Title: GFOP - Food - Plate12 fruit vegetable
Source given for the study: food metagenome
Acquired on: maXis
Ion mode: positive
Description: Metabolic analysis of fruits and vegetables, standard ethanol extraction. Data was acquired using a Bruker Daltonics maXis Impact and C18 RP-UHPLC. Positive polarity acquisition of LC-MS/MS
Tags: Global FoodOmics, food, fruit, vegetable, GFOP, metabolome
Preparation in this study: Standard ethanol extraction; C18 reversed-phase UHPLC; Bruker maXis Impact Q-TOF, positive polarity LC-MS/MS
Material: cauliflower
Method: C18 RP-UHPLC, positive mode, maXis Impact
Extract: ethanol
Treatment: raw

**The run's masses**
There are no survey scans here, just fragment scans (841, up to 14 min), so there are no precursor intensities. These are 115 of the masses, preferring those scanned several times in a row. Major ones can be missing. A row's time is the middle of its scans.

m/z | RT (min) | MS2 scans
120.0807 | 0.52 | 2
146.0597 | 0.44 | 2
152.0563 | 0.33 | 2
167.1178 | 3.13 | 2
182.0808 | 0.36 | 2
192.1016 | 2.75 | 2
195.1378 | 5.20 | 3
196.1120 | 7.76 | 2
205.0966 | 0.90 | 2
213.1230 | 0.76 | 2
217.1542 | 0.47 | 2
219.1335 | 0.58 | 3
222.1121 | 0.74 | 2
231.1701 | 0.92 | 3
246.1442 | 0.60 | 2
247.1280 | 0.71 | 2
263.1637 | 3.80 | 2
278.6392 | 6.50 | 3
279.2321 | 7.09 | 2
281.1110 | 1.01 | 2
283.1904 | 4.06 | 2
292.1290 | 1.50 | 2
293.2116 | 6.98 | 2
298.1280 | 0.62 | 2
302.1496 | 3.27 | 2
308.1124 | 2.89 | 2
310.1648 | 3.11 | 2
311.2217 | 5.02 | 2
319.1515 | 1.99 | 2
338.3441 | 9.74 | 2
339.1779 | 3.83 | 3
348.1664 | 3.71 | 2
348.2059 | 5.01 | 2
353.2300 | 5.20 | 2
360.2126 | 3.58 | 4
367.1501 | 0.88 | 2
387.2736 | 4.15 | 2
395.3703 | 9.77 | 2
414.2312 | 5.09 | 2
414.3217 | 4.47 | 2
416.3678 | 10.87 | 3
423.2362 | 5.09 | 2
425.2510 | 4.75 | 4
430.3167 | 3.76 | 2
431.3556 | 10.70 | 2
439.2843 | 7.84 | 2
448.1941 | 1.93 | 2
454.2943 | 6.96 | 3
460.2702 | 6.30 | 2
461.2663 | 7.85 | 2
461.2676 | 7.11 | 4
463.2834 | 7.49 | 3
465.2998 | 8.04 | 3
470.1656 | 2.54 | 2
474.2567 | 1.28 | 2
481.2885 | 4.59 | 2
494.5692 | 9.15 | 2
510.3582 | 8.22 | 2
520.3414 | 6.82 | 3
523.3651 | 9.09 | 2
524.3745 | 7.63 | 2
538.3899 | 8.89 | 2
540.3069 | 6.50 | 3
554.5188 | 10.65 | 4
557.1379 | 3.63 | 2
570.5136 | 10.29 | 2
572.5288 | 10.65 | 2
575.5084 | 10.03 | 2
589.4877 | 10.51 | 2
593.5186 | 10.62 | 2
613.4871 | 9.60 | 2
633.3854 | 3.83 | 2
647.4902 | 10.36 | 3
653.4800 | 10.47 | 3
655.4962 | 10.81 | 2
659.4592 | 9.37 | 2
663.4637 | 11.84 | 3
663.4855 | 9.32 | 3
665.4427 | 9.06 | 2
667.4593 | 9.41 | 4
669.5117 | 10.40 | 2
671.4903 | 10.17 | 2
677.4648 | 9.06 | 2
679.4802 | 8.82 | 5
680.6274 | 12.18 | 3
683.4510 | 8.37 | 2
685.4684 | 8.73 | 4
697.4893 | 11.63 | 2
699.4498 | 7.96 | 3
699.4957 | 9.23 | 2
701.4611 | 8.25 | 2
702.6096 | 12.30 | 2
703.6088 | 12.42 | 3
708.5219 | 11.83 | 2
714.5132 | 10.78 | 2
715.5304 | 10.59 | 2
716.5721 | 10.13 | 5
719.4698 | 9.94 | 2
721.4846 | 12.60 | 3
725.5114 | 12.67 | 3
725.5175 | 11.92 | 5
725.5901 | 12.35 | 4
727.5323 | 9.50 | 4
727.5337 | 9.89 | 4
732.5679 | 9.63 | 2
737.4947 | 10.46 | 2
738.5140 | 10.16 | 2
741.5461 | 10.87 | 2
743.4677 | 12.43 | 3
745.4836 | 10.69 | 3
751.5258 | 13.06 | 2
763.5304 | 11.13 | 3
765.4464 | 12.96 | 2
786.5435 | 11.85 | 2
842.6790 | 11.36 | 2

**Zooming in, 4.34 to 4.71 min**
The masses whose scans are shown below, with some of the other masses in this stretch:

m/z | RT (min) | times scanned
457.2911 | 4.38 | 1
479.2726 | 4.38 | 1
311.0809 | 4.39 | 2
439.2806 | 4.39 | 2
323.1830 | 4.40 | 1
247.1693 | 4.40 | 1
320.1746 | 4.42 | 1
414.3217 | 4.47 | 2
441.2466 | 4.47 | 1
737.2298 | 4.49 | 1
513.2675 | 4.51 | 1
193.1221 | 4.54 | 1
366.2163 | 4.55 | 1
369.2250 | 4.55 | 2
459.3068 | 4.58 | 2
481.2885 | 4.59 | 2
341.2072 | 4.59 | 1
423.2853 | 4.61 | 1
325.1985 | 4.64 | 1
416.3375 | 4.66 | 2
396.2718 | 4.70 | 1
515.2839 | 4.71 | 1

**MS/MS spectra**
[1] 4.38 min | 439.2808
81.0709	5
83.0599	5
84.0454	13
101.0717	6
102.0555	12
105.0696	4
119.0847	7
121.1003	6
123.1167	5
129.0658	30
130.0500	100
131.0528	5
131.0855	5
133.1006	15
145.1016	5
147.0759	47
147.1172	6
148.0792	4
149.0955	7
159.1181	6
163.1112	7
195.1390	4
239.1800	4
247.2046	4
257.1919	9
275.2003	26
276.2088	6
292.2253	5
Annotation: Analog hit: FA 18:3 amide of glutamine | [M+H]+ | delta +31.9898 | +O2. (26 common, 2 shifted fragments) So [M+H]+ of C23H38N2O6. Suggests two more oxygens. Treat the relationship as a lead only.
Peak assignments: 81.0709 C6H9+; 83.0599 C4H7N2+; 84.0454 C4H6NO+; 101.0717 C4H9N2O+; 102.0555 C4H8NO2+; 105.0696 C8H9+; 119.0847 C9H11+; 121.1003 C9H13+; 123.1167 C9H15+; 129.0658 C5H9N2O2+; 130.0500 C5H8NO3+; 131.0855 C10H11+; 133.1006 C10H13+; 145.1016 C11H13+; 147.0759 C5H11N2O3+; 147.1172 C11H15+; 149.0955 C10H13O+; 159.1181 C12H15+; 195.1390 C12H19O2+; 275.2003 C18H27O2+

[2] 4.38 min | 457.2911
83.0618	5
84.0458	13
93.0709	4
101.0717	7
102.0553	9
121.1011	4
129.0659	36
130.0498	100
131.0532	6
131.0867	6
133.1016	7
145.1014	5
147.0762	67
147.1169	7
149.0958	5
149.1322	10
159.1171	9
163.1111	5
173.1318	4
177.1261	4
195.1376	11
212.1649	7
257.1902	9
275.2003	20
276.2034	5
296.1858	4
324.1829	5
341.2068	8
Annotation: Best ion formula, uncertain: C23H41N2O7+. Confidence 0.53.
Peak assignments: 83.0618 C4H7N2+; 84.0458 C4H6NO+; 101.0717 C4H9N2O+; 102.0553 C4H8NO2+; 129.0659 C5H9N2O2+; 130.0498 C5H8NO3+; 131.0867 C10H11+; 133.1016 C10H13+; 145.1014 C11H13+; 147.0762 C5H11N2O3+; 147.1169 C11H15+; 149.0958 C10H13O+; 149.1322 C11H17+; 159.1171 C12H15+; 163.1111 C11H15O+; 173.1318 C13H17+; 195.1376 C12H19O2+; 212.1649 C12H22NO2+; 275.2003 C18H27O2+; 324.1829 C17H26NO5+; 341.2068 C17H29N2O5+

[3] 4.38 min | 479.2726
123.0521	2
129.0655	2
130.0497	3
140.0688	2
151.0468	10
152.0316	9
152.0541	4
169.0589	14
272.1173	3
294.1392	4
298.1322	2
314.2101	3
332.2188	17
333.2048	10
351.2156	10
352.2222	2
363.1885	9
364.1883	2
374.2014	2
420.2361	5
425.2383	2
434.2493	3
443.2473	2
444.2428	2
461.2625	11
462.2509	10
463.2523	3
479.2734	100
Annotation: Mass differences fit H2O to 461.2625, CH3NO to 434.2493. No formula scored well. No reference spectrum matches.

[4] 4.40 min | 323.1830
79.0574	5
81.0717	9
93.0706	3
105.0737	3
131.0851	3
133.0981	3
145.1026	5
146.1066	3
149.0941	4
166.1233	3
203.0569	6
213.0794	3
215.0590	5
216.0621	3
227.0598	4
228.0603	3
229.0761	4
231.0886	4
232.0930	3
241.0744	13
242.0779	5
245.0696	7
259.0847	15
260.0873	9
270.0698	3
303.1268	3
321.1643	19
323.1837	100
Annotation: By mass alone: 145.1026 C11H13+, 93.0706 C7H9+. No formula scored well. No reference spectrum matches.

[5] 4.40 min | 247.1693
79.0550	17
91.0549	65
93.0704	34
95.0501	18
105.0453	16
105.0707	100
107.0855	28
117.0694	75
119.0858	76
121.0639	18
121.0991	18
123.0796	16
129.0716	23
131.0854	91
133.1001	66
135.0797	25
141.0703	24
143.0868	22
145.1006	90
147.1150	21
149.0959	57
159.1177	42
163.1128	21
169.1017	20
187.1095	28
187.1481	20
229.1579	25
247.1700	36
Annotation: Composition C16H23O2+; not identified further. Confidence 1.00.
Peak assignments: 79.0550 C6H7+; 91.0549 C7H7+; 93.0704 C7H9+; 95.0501 C6H7O+; 105.0707 C8H9+; 107.0855 C8H11+; 117.0694 C9H9+; 119.0858 C9H11+; 121.0639 C8H9O+; 123.0796 C8H11O+; 131.0854 C10H11+; 133.1001 C10H13+; 135.0797 C9H11O+; 143.0868 C11H11+; 145.1006 C11H13+; 149.0959 C10H13O+ loss of C6H10O; 159.1177 C12H15+ loss of C4H8O2; 163.1128 C11H15O+ loss of C5H8O; 169.1017 C13H13+; 187.1481 C14H19+ loss of C2H4O2; 229.1579 C16H21O+ loss of H2O; 247.1700 precursor

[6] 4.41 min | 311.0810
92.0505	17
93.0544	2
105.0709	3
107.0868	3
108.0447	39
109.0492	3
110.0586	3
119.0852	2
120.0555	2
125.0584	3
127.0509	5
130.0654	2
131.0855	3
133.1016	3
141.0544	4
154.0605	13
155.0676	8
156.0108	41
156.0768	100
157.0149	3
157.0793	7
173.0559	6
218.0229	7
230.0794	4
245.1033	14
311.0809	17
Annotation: [M+H]+ of C12H14N4O4S, probably Sulfadimethoxine, COc1cc(NS(=O)(=O)c2ccc(N)cc2)nc(OC)n1. Confidence 0.77.
Possible structures for C12H14N4O4S [M+H]+ (probability): Sulfadimethoxine, COc1cc(NS(=O)(=O)c2ccc(N)cc2)nc(OC)n1 (0.77); sulphamoprine, COc1cc(OC)nc(NS(=O)(=O)c2ccc(N)cc2)n1 (0.09); Sulfadoxine, COc1ncnc(NS(=O)(=O)c2ccc(N)cc2)c1OC (0.05); none of these (0.09)
Peak assignments: 92.0505 C6H6N+ from *c1ccc(N)cc1; 108.0447 C6H6NO+; 127.0509 C5H7N2O2+; 141.0544 C7H9O3+; 154.0605 C6H8N3O2+ from *Nc1cc(OC)nc(OC)n1; 156.0108 C6H6NO2S+ from *S(=O)(=O)c1ccc(N)cc1; 156.0768 C6H10N3O2+ from *Nc1cc(OC)nc(OC)n1; 173.0559 C6H9N2O4+; 218.0229 C6H8N3O4S+ from *S(=O)(=O)Nc1cc(OC)nc(OC)n1; 245.1033 C12H13N4O2+ loss of H2O2S; 311.0809 precursor

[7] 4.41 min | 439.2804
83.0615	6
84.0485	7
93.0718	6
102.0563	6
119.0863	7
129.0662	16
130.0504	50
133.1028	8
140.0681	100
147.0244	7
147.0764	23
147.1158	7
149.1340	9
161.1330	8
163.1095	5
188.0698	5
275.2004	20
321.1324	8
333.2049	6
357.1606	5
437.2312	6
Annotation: By mass alone: 161.1330 C12H17+, 149.1340 C11H17+, 130.0504 C5H8NO3+, 119.0863 C9H11+, 102.0563 C4H8NO2+, 83.0615 C4H7N2+. No formula scored well. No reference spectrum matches.

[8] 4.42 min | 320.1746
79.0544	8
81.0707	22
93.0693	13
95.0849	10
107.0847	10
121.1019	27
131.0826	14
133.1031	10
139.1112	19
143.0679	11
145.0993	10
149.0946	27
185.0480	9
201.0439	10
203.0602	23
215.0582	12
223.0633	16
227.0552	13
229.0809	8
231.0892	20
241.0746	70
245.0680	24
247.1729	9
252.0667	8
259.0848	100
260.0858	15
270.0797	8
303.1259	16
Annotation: By mass alone: 121.1019 C9H13+, 81.0707 C6H9+, 79.0544 C6H7+. No formula scored well. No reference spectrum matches.

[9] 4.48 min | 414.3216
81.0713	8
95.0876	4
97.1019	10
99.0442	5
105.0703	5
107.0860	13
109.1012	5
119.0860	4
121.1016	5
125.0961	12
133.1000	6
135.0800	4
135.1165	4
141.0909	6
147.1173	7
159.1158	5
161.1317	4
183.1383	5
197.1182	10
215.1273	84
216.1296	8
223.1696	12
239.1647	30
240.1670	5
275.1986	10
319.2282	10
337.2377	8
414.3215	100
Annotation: Composition C23H44NO5+; not identified further. Confidence 0.90.
Peak assignments: 81.0713 C6H9+; 97.1019 C7H13+; 99.0442 C5H7O2+; 105.0703 C8H9+; 107.0860 C8H11+; 109.1012 C8H13+; 119.0860 C9H11+; 121.1016 C9H13+; 125.0961 C8H13O+; 133.1000 C10H13+; 135.0800 C9H11O+; 135.1165 C10H15+; 141.0909 C8H13O2+; 147.1173 C11H15+; 159.1158 C12H15+; 161.1317 C12H17+; 183.1383 C11H19O2+; 197.1182 C11H17O3+; 215.1273 C11H19O4+; 223.1696 C14H23O2+; 239.1647 C14H23O3+; 319.2282 C20H31O3+; 337.2377 C20H33O4+; 414.3215 precursor

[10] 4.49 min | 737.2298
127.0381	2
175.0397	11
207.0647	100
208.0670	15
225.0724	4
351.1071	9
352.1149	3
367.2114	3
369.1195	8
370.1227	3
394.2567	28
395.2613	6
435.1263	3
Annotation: Likely formula C34H42O19 ([M+H-H2O]+, ion C34H41O18+). Confidence 0.93. Likely class: Cinnamic acids and derivatives.
Possible structures for C34H42O19 [M+H-H2O]+ (probability): 1,2-Disinapoylgentiobiose, COc1cc(C=CC(=O)OC2OC(COC3OC(CO)C(O)C(O)C3O)C(O)C(O)C2OC(=O)C=Cc2cc(OC)c(O)c(OC)c2)cc(OC)c1O (0.06); 3',6-Disinapoylsucrose, COc1cc(C=CC(=O)OCC2OC(OC3(CO)OC(CO)C(O)C3OC(=O)C=Cc3cc(OC)c(O)c(OC)c3)C(O)C(O)C2O)cc(OC)c1O (0.06); COc1cc(C=CC(=O)OCC2OC(CO)(OC3OC(CO)C(O)C(OC(=O)C=Cc4cc(OC)c(O)c(OC)c4)C3O)C(O)C2O)cc(OC)c1O (0.03); none of these (0.85)
Peak assignments: 175.0397 C10H7O3+; 207.0647 C11H11O4+; 351.1071 C17H19O8+; 369.1195 C17H21O9+

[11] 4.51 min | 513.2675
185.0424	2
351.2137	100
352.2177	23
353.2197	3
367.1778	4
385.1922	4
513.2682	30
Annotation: Likely formula C24H42O10 ([M+Na]+, ion C24H42NaO10+). Confidence 0.80.
Peak assignments: 351.2137 C18H32NaO5+; 513.2682 precursor

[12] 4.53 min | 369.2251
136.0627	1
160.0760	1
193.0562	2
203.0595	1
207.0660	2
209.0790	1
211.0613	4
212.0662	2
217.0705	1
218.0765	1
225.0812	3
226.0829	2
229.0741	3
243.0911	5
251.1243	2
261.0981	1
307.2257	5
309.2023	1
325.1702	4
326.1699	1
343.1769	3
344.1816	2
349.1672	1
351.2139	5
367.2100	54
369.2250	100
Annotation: Best ion formula, uncertain: C18H34NaO6+.

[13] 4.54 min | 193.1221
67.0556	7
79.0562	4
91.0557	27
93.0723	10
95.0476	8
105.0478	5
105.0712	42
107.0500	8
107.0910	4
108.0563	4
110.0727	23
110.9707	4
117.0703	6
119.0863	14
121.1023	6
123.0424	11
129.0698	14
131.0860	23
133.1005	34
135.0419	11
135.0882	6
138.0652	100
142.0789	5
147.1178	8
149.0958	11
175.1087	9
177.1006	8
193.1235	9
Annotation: Best ion formula, uncertain: C12H17O2+. This spectrum alone may not be enough to confirm it. Confidence 0.78.
Peak assignments: 67.0556 C5H7+; 105.0712 C8H9+ loss of C4H8O2; 107.0500 C7H7O+ loss of C5H10O; 117.0703 C9H9+ loss of C3H8O2; 119.0863 C9H11+ loss of C3H6O2; 121.1023 C9H13+ loss of C3H4O2; 129.0698 C10H9+; 131.0860 C10H11+ loss of C2H6O2; 133.1005 C10H13+ loss of C2H4O2; 147.1178 C11H15+ loss of CH2O2; 149.0958 C10H13O+ loss of C2H4O; 193.1235 precursor

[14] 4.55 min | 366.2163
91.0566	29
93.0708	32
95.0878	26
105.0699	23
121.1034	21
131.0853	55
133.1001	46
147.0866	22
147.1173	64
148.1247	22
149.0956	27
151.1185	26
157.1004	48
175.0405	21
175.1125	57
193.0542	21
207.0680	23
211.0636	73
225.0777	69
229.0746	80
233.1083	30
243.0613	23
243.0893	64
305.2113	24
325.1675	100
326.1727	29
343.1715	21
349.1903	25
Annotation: Mass differences fit NH3 to 349.1903. By mass alone: 147.1173 C11H15+, 105.0699 C8H9+, 93.0708 C7H9+. No formula scored well. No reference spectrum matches.

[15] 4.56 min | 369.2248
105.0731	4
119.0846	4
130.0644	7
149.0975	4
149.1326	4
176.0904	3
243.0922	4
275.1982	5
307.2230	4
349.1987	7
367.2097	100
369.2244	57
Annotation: Best ion formula, uncertain: C18H34NaO6+.

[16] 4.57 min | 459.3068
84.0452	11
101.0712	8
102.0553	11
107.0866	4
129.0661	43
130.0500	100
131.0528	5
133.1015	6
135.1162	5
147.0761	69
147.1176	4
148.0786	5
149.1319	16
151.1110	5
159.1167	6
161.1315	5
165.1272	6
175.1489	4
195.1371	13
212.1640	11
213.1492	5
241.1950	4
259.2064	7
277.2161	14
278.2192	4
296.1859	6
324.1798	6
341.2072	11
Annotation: Likely formula C23H42N2O7 ([M+H]+, ion C23H43N2O7+). Confidence 0.93. Likely class: Carboxylic acids and derivatives.
Peak assignments: 84.0452 C4H6NO+; 101.0712 C4H9N2O+; 102.0553 C4H8NO2+; 107.0866 C8H11+; 129.0661 C5H9N2O2+; 130.0500 C5H8NO3+; 133.1015 C10H13+; 135.1162 C10H15+; 147.0761 C5H11N2O3+; 149.1319 C11H17+; 151.1110 C10H15O+; 159.1167 C12H15+; 161.1315 C12H17+; 165.1272 C11H17O+; 195.1371 C12H19O2+; 212.1640 C12H22NO2+; 213.1492 C12H21O3+; 277.2161 C18H29O2+; 296.1859 C16H26NO4+; 341.2072 C17H29N2O5+

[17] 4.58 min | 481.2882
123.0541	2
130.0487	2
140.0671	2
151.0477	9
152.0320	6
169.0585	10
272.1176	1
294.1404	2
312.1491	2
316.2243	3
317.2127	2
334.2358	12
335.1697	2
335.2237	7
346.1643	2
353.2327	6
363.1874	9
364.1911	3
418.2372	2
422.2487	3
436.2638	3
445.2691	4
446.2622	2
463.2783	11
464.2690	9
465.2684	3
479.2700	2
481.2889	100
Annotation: Elutes with scan 16, and together they fit one molecule, C23H42N2O7, as [M+H]+ there and [M+Na]+ here. So this ion is probably C23H42N2NaO7+.
Peak assignments: 140.0671 C5H11NNaO2+; 151.0477 C5H8N2NaO2+; 152.0320 C5H7NNaO3+; 169.0585 C5H10N2NaO3+; 316.2243 C18H31NNaO2+; 317.2127 C20H29O3+; 335.2237 C20H31O4+; 363.1874 C17H28N2NaO5+; 422.2487 C21H37NNaO6+ loss of C2H5NO; 463.2783 C23H40N2NaO6+ loss of H2O; 481.2889 precursor

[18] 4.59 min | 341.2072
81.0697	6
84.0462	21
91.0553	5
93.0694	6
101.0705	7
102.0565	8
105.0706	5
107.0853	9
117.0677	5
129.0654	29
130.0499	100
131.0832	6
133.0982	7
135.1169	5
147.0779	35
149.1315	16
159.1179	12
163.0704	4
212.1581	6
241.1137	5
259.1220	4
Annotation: Likely formula C17H28N2O5 ([M+H]+, ion C17H29N2O5+). Confidence 0.77.
Peak assignments: 81.0697 C6H9+; 91.0553 C7H7+; 93.0694 C7H9+; 101.0705 C4H9N2O+; 105.0706 C8H9+; 107.0853 C8H11+; 129.0654 C5H9N2O2+; 130.0499 C5H8NO3+; 133.0982 C5H13N2O2+; 135.1169 C10H15+; 147.0779 C5H11N2O3+; 149.1315 C11H17+; 159.1179 C12H15+; 163.0704 C5H11N2O4+

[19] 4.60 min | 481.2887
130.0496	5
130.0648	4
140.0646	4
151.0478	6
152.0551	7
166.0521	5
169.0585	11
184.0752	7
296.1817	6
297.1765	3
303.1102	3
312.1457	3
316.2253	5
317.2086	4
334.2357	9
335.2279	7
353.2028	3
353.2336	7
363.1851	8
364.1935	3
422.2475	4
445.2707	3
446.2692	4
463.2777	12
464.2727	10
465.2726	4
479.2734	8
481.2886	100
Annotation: Comes out with scan 16, and the two masses fit one molecule, C23H42N2O7, as [M+H]+ there and [M+Na]+ here. Without that clue: Mass differences fit H2O to 463.2777, 2 H2O to 445.2707. No formula scored well. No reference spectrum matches.

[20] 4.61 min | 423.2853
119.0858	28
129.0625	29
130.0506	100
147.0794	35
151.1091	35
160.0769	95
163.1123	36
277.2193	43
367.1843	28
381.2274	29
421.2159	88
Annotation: Best ion formula, uncertain: C23H39N2O5+. Confidence 0.66.
Peak assignments: 119.0858 C9H11+; 130.0506 C5H8NO3+; 147.0794 C10H11O+; 151.1091 C5H15N2O3+; 160.0769 C10H10NO+; 163.1123 C11H15O+

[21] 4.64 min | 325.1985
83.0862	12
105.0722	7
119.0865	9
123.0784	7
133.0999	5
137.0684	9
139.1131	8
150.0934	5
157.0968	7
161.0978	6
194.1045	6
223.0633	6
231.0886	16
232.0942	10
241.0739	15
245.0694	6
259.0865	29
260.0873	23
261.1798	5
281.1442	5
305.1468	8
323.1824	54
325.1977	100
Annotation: By mass alone: 139.1131 C9H15O+, 119.0865 C9H11+, 83.0862 C6H11+. No formula scored well. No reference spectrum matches.

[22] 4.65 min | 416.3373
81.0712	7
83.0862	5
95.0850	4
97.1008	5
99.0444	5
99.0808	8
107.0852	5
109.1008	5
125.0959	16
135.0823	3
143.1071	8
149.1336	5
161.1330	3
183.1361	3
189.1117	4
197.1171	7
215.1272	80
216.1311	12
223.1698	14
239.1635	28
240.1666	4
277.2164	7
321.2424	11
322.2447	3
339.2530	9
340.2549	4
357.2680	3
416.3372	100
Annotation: Formula candidates: C23H46NO5+ 0.63. Assuming C23H46NO5+: assigned ions: 339.2530 C20H35O4+, 321.2424 C20H33O3+, 223.1698 C14H23O2+, 215.1272 C11H19O4+, 197.1171 C11H17O3+, 189.1117 C9H17O4+, 161.1330 C12H17+, 149.1336 C11H17+, 143.1071 C8H15O2+, 125.0959 C8H13O+, 109.1008 C8H13+, 107.0852 C8H11+, 99.0808 C6H11O+, 99.0444 C5H7O2+, 97.1008 C7H13+, 95.0850 C7H11+, 83.0862 C6H11+, 81.0712 C6H9+. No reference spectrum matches.

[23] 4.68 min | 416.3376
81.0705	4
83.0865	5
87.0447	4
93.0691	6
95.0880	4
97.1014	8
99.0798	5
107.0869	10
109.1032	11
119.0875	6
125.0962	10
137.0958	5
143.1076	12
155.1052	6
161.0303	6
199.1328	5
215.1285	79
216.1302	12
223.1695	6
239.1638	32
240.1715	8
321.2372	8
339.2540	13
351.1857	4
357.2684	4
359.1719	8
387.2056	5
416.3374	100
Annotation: Best ion formula, uncertain: C23H46NO5+. This spectrum alone may not be enough to confirm it. Confidence 0.53.
Peak assignments: 81.0705 C6H9+; 83.0865 C6H11+; 87.0447 C4H7O2+; 93.0691 C7H9+; 97.1014 C7H13+; 99.0798 C6H11O+; 107.0869 C8H11+; 125.0962 C8H13O+; 137.0958 C9H13O+; 143.1076 C8H15O2+; 199.1328 C11H19O3+; 215.1285 C11H19O4+; 223.1695 C14H23O2+; 339.2540 C20H35O4+; 416.3374 precursor

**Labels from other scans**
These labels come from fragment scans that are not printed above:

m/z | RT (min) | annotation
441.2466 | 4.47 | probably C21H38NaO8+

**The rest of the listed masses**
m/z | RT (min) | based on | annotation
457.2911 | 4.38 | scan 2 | tentatively C23H41N2O7+
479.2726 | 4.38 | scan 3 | no label
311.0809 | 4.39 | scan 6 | likely Sulfadimethoxine, C12H14N4O4S [M+H]+, often an added standard
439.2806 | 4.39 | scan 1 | probably C23H38N2O6 [M+H]+
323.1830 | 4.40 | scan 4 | no label
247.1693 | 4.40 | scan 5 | C16H23O2+
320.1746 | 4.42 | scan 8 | no label
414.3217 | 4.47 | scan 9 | C23H44NO5+
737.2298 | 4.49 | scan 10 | probably C34H42O19 [M+H-H2O]+
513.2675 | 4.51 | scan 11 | probably C24H42O10 [M+Na]+
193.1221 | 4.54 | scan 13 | tentatively C12H17O2+
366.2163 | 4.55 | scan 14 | no label
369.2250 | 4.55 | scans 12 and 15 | tentatively C18H34NaO6+
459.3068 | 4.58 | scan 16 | probably C23H42N2O7 [M+H]+
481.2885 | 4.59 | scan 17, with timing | probably [M+Na]+ of the molecule that gives 459.3068 (C23H42N2O7)
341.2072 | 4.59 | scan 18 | probably C17H28N2O5 [M+H]+
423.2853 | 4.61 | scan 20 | tentatively C23H39N2O5+
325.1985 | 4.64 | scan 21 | no label
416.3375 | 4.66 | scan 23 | tentatively C23H46NO5+
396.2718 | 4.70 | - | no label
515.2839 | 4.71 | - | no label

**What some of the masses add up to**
- At 4.58 min, 2 masses probably come from one molecule, C23H42N2O7: 459.3068 [M+H]+ and 481.2885 [M+Na]+.